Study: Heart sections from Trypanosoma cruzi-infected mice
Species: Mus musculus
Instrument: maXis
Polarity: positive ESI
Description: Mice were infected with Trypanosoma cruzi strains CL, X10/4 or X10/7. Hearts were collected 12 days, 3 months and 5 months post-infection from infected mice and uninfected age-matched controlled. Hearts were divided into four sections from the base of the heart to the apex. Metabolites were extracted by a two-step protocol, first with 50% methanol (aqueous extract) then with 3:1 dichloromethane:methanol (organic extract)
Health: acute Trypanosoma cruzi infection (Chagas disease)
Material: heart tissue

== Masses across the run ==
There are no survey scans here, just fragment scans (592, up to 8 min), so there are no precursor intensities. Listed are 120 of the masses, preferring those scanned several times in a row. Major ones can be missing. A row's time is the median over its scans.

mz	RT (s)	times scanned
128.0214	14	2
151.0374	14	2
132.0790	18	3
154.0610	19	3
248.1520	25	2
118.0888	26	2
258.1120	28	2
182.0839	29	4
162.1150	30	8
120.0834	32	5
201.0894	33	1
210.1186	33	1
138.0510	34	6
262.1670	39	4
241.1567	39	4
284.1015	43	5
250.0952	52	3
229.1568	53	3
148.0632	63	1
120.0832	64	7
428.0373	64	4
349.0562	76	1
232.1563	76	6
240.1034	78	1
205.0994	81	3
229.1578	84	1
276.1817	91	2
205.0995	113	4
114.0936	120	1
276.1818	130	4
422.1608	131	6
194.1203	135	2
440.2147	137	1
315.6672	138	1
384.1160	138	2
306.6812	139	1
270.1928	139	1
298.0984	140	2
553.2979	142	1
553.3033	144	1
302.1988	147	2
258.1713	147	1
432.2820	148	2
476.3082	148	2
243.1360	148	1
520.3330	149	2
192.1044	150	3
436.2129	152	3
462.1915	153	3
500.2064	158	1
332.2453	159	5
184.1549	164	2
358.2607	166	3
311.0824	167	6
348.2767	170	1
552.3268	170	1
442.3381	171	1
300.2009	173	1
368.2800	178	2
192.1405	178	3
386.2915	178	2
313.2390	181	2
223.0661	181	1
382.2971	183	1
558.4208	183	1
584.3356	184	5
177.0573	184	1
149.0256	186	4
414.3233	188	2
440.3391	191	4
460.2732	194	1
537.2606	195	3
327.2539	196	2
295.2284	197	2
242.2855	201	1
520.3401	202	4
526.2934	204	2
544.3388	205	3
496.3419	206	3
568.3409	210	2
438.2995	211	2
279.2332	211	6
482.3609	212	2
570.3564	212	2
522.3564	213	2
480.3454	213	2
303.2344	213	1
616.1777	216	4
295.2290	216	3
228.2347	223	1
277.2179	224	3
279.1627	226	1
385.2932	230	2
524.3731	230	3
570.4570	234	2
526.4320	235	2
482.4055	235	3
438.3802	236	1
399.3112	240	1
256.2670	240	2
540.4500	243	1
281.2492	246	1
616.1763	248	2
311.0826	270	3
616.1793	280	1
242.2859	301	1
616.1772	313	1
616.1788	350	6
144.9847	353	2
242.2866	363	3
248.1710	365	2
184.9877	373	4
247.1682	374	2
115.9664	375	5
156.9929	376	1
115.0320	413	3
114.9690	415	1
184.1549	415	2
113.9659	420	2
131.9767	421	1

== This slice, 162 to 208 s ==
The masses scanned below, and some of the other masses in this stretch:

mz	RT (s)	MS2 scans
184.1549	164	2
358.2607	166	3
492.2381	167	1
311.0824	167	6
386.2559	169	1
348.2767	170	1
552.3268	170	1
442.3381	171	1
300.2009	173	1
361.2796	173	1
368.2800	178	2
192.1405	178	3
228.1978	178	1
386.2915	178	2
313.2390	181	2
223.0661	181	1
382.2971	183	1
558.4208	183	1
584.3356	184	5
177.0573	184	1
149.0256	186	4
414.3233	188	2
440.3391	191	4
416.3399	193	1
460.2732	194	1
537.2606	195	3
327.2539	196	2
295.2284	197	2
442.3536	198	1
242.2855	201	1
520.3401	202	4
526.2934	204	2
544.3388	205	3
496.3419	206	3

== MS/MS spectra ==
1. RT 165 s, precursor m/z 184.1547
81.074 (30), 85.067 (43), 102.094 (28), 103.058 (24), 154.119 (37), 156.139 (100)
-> Reads as inorganic or metal-containing ion. This scan alone may not settle the call.

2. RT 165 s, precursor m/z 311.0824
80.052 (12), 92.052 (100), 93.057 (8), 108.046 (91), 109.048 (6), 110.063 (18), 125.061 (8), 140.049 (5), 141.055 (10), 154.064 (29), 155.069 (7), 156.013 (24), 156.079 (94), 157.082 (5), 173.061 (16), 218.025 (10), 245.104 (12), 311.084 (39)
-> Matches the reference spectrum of Sulfadimethoxine. Formula C12H14N4O4S, ion [M+H]+, structure O=S(=O)(Nc1cc(OC)nc(OC)n1)c1ccc(N)cc1. Stereochemistry is not determined.
Assigned peaks:
  311.084 = C12H15N4O4S+ (precursor)
  245.104 = C12H13N4O2+ loss of H2O2S
  218.025 = C6H8N3O4S+ loss of C6H7N
  156.013 = C6H6NO2S+
  141.055 = C7H9O3+
  125.061 = C7H9O2+
  92.052 = C3H10NS+

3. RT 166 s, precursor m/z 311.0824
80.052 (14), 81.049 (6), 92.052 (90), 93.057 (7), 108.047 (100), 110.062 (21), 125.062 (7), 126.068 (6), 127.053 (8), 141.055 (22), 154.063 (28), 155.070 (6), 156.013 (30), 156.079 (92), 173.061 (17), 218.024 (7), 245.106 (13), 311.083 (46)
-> [M+H]+ of Sulfadimethoxine (C12H14N4O4S); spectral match. c1cc(S(=O)(=O)Nc2cc(OC)nc(OC)n2)ccc1N.
Assigned peaks:
  311.083 = C12H15N4O4S+ (precursor)
  218.024 = C6H8N3O4S+ loss of C6H7N
  155.070 = C8H11O3+
  141.055 = C7H9O3+
  127.053 = C10H7+
  92.052 = C3H10NS+

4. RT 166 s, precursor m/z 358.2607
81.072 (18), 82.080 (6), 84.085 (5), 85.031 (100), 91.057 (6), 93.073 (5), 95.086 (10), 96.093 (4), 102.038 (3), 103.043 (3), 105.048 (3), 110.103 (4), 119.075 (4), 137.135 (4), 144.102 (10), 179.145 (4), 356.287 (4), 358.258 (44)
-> The ion is C19H36NO5+. This scan alone may not settle the call. Some main peaks are unassigned, so the spectrum may be mixed.

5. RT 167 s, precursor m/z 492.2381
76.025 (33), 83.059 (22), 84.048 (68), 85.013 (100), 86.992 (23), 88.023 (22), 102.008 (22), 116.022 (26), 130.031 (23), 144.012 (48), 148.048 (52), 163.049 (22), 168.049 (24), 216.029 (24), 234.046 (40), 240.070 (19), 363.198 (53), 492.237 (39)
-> Ion C21H38N3O8S+, likely [M+H]+ of C21H37N3O8S; structure open. This scan alone may not settle the call.
Assigned peaks:
  492.237 = C21H38N3O8S+ (precursor)
  163.049 = C8H7N2O2+
  144.012 = C5H6NO2S+
  130.031 = C5H8NOS+
  83.059 = C4H7N2+
Chance of each structure for C21H37N3O8S [M+H]+:
  CCCCCCCCOC(=O)CCSCC(NC(=O)CCC(N)C(=O)O)C(=O)NCC(=O)O (in silico), p=12%
  CCCCC(CC)COC(=O)CCSCC(NC(=O)CCC(N)C(=O)O)C(=O)NCC(=O)O (in silico), p=3%
  not listed, p=85%

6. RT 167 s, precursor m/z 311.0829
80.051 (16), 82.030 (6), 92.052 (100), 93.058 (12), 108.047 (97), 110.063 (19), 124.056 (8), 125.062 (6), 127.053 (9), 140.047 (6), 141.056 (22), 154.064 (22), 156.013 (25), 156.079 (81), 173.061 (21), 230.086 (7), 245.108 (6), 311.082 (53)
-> Sulfadimethoxine, C12H14N4O4S, [M+H]+, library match (level 2). SMILES c1cc(N)ccc1S(=O)(=O)Nc1cc(OC)nc(OC)n1.
Assigned peaks:
  311.082 = C12H15N4O4S+ (precursor)
  141.056 = C7H9O3+
  127.053 = C10H7+
  92.052 = C3H10NS+
  82.030 = C4H4NO+

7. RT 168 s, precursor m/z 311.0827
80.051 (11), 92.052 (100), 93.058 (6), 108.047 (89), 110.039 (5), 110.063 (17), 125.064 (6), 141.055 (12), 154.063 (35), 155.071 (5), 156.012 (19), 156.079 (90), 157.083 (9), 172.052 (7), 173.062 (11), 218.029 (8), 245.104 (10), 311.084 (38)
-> Tentative: Sulfadimethoxine (C12H14N4O4S, [M+H]+), c1(S(=O)(=O)Nc2cc(OC)nc(OC)n2)ccc(N)cc1, or a close isomer. The spectrum does not separate it from Sulfadoxine (COc1ncnc(NS(=O)(=O)c2ccc(N)cc2)c1OC).
Assigned peaks:
  311.084 = C12H15N4O4S+ (precursor)
  245.104 = C12H13N4O2+ loss of H2O2S
  173.062 = C8H13O2S+
  156.012 = C6H6NO2S+
  155.071 = C8H11O3+
  141.055 = C7H9O3+
  108.047 = C3H10NOS+
  92.052 = C3H10NS+
  80.051 = C5H6N+

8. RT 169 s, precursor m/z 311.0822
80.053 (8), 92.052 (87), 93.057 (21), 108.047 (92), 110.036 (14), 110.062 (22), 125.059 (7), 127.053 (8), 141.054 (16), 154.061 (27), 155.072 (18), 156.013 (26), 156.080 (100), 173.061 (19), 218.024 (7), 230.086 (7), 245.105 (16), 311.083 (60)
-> Formula C12H14N4O4S, ion [M+H]+. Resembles Sulfadimethoxine (COc1cc(NS(=O)(=O)c2ccc(N)cc2)nc(OC)n1) but not peak for peak; possibly an isomer.
Assigned peaks:
  311.083 = C12H15N4O4S+ (precursor)
  245.105 = C12H13N4O2+ loss of H2O2S
  218.024 = C6H8N3O4S+ loss of C6H7N
  156.080 = C11H10N+
  155.072 = C8H11O3+
  154.061 = C6H8N3O2+
  141.054 = C7H9O3+
  127.053 = C10H7+
  125.059 = C7H9O2+
  92.052 = C3H10NS+

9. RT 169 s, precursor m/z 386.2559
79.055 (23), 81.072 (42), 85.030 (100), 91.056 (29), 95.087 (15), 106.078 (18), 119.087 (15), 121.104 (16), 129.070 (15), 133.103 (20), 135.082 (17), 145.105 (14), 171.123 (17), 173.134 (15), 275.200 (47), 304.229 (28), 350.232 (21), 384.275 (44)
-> Ion C20H36NO6+, likely [M+H]+ of C20H35NO6; structure open. Some main peaks are unassigned, so the spectrum may be mixed.

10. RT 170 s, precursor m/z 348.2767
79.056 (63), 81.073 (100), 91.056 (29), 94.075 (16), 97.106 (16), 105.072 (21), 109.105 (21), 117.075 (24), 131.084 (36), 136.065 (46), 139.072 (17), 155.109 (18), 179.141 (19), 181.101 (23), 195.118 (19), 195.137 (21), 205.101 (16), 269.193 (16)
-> Ion formula probably C18H38NO5+. This scan alone may not settle the call. Some main peaks are unassigned, so the spectrum may be mixed.

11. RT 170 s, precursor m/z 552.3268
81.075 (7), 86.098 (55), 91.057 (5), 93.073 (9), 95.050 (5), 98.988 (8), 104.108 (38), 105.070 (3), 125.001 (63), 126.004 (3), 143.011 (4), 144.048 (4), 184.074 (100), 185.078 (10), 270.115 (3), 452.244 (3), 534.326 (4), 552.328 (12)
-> A weak lead: PC 18:1;O, C26H50NO9P, [M+H]+.
Assigned peaks:
  552.328 = C26H51NO9P+ (precursor)
  125.001 = C2H6O4P+
  104.108 = C5H14NO+
  95.050 = C6H7O+

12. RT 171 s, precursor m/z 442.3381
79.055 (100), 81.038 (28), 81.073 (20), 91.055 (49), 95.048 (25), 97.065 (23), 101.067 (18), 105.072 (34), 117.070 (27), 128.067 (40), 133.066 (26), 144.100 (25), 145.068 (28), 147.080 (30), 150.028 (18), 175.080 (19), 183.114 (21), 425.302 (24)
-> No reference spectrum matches. Formula: undetermined. By mass alone: 91.055 C7H7+, 79.055 C6H7+. Often a marker: 91.055 (benzyl or tropylium); isomers are possible.

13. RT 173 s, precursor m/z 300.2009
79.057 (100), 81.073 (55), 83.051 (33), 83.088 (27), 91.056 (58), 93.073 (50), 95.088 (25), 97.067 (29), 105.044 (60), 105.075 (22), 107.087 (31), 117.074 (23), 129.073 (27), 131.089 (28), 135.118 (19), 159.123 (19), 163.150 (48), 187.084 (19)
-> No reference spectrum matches. Formula: undetermined. By mass alone: 163.150 C12H19+, 135.118 C10H15+.

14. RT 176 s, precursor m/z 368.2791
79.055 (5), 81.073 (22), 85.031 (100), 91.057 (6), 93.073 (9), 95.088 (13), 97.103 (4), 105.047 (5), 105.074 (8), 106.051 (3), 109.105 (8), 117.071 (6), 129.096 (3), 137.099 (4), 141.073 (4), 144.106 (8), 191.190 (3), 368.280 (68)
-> The ion is C21H38NO4+. This scan alone may not settle the call. Some main peaks are unassigned, so the spectrum may be mixed.

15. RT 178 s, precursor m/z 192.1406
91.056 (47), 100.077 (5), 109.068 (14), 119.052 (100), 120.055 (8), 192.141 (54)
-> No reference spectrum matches. Formula candidates: C9H22NOS+, score 0.33.

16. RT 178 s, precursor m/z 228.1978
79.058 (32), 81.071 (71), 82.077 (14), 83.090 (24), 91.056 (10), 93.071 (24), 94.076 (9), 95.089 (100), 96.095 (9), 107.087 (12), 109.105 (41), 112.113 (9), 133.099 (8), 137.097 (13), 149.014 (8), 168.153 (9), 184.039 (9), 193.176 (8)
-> The ion is C13H26NO2+. This scan alone may not settle the call. Some main peaks are unassigned, so the spectrum may be mixed.

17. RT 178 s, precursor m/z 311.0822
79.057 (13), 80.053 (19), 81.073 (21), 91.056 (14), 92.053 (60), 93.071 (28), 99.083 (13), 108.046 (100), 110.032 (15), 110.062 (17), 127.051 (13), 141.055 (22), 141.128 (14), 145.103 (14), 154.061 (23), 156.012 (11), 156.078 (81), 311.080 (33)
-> [M+H]+ of C12H14N4O4S, probably Sulfadimethoxine, COc1cc(NS(=O)(=O)c2ccc(N)cc2)nc(OC)n1.
Assigned peaks:
  311.080 = C12H15N4O4S+ (precursor)
  156.012 = C6H6NO2S+
  154.061 = C6H8N3O2+
  141.055 = C7H9O3+
  127.051 = C5H7N2O2+
  108.046 = C6H6NO+
  93.071 = C7H9+
  92.053 = C3H10NS+
  91.056 = C7H7+
Chance of each structure for C12H14N4O4S [M+H]+:
  Sulfadimethoxine, COc1cc(NS(=O)(=O)c2ccc(N)cc2)nc(OC)n1, p=80%
  sulphamoprine, COc1cc(OC)nc(NS(=O)(=O)c2ccc(N)cc2)n1, p=9%
  not listed, p=11%

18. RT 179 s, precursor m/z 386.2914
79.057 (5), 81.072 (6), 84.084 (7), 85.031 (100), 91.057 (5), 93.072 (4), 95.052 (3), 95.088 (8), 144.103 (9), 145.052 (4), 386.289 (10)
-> Ion formula probably C21H40NO5+. This scan alone may not settle the call. Some main peaks are unassigned, so the spectrum may be mixed.

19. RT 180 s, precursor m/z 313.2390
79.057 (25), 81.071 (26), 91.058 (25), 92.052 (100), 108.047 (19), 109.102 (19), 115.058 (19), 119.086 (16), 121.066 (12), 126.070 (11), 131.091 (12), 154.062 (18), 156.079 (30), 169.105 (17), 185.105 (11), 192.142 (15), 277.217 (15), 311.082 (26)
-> The ion is C18H33O4+. This scan alone may not settle the call. Some main peaks are unassigned, so the spectrum may be mixed.

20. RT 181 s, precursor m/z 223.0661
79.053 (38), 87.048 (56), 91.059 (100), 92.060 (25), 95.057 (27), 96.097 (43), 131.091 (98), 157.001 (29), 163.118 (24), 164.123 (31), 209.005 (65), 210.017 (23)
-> Ion formula probably C9H19S3+. This scan alone may not settle the call. Some main peaks are unassigned, so the spectrum may be mixed.

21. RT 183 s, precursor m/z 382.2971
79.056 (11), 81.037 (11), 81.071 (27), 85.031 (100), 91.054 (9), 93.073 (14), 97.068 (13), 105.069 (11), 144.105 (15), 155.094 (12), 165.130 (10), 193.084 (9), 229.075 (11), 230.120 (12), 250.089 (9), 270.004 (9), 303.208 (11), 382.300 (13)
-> Ion formula probably C22H40NO4+. Some main peaks are unassigned, so the spectrum may be mixed.

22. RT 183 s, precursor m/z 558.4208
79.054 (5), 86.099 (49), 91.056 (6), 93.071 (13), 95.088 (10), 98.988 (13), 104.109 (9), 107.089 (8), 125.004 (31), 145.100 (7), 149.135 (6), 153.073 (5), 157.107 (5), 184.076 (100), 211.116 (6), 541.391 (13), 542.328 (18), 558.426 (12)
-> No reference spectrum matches. Formula: undetermined. Losses from the precursor: NH3 to 541.391. By mass alone: 93.071 C7H9+.

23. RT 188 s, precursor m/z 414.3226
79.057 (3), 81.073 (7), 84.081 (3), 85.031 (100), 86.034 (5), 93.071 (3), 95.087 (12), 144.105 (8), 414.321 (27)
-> Ion formula probably C23H44NO5+. This scan alone may not settle the call. Some main peaks are unassigned, so the spectrum may be mixed.

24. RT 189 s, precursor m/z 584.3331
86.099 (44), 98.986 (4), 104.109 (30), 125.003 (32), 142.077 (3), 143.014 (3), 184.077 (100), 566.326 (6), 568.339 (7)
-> A weak lead: LPC 22:6;O, C30H50NO8P, [M+H]+.
Assigned peaks:
  566.326 = C30H49NO7P+ loss of H2O
  184.077 = C12H10NO+

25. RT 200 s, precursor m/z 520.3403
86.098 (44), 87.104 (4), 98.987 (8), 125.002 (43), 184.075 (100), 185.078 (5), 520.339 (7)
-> Level 3: LPC 18:2 | C26H50NO7P | [M+H]+.
Assigned peaks:
  520.339 = C26H51NO7P+ (precursor)
  125.002 = C2H6O4P+

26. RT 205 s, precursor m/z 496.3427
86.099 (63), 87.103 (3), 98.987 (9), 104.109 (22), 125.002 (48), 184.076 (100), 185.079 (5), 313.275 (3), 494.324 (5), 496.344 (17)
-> [M]+ of LPC 16:0, C24H51NO7P; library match, given at the level the spectrum supports.
Assigned peaks:
  496.344 = C24H51NO7P+ (precursor)
  313.275 = C19H37O3+
  184.076 = C12H10NO+
  125.002 = C2H6O4P+

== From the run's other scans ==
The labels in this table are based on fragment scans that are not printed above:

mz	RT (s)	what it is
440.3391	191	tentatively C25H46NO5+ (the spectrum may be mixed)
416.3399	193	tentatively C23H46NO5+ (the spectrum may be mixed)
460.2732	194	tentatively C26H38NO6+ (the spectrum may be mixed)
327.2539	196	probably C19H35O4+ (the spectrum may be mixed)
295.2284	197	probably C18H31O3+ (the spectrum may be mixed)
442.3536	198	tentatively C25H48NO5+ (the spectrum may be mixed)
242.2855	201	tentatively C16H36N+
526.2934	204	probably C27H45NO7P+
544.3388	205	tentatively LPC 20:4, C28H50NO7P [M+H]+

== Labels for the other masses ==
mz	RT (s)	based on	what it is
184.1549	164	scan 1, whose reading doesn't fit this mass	unlabelled
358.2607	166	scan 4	probably C19H36NO5+ (the spectrum may be mixed)
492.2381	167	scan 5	probably C21H37N3O8S [M+H]+
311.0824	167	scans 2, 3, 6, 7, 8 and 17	putatively Sulfadimethoxine, C12H14N4O4S [M+H]+, often an added standard
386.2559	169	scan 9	probably C20H35NO6 [M+H]+ (the spectrum may be mixed)
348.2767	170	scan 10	tentatively C18H38NO5+ (the spectrum may be mixed)
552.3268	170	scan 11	tentatively PC 18:1;O, C26H50NO9P [M+H]+
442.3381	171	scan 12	unlabelled
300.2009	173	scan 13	unlabelled
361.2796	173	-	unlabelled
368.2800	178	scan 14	probably C21H38NO4+ (the spectrum may be mixed)
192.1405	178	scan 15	unlabelled
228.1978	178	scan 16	probably C13H26NO2+ (the spectrum may be mixed)
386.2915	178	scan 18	tentatively C21H40NO5+ (the spectrum may be mixed)
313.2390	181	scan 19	probably C18H33O4+ (the spectrum may be mixed)
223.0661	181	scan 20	tentatively C9H19S3+ (the spectrum may be mixed)
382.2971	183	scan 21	tentatively C22H40NO4+ (the spectrum may be mixed)
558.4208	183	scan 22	unlabelled
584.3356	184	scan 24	tentatively LPC 22:6;O, C30H50NO8P [M+H]+
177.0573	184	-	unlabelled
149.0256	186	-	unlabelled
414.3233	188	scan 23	tentatively C23H44NO5+ (the spectrum may be mixed)
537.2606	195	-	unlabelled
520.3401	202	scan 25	LPC 18:2, C26H50NO7P [M+H]+
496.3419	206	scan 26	putatively LPC 16:0, C24H51NO7P [M]+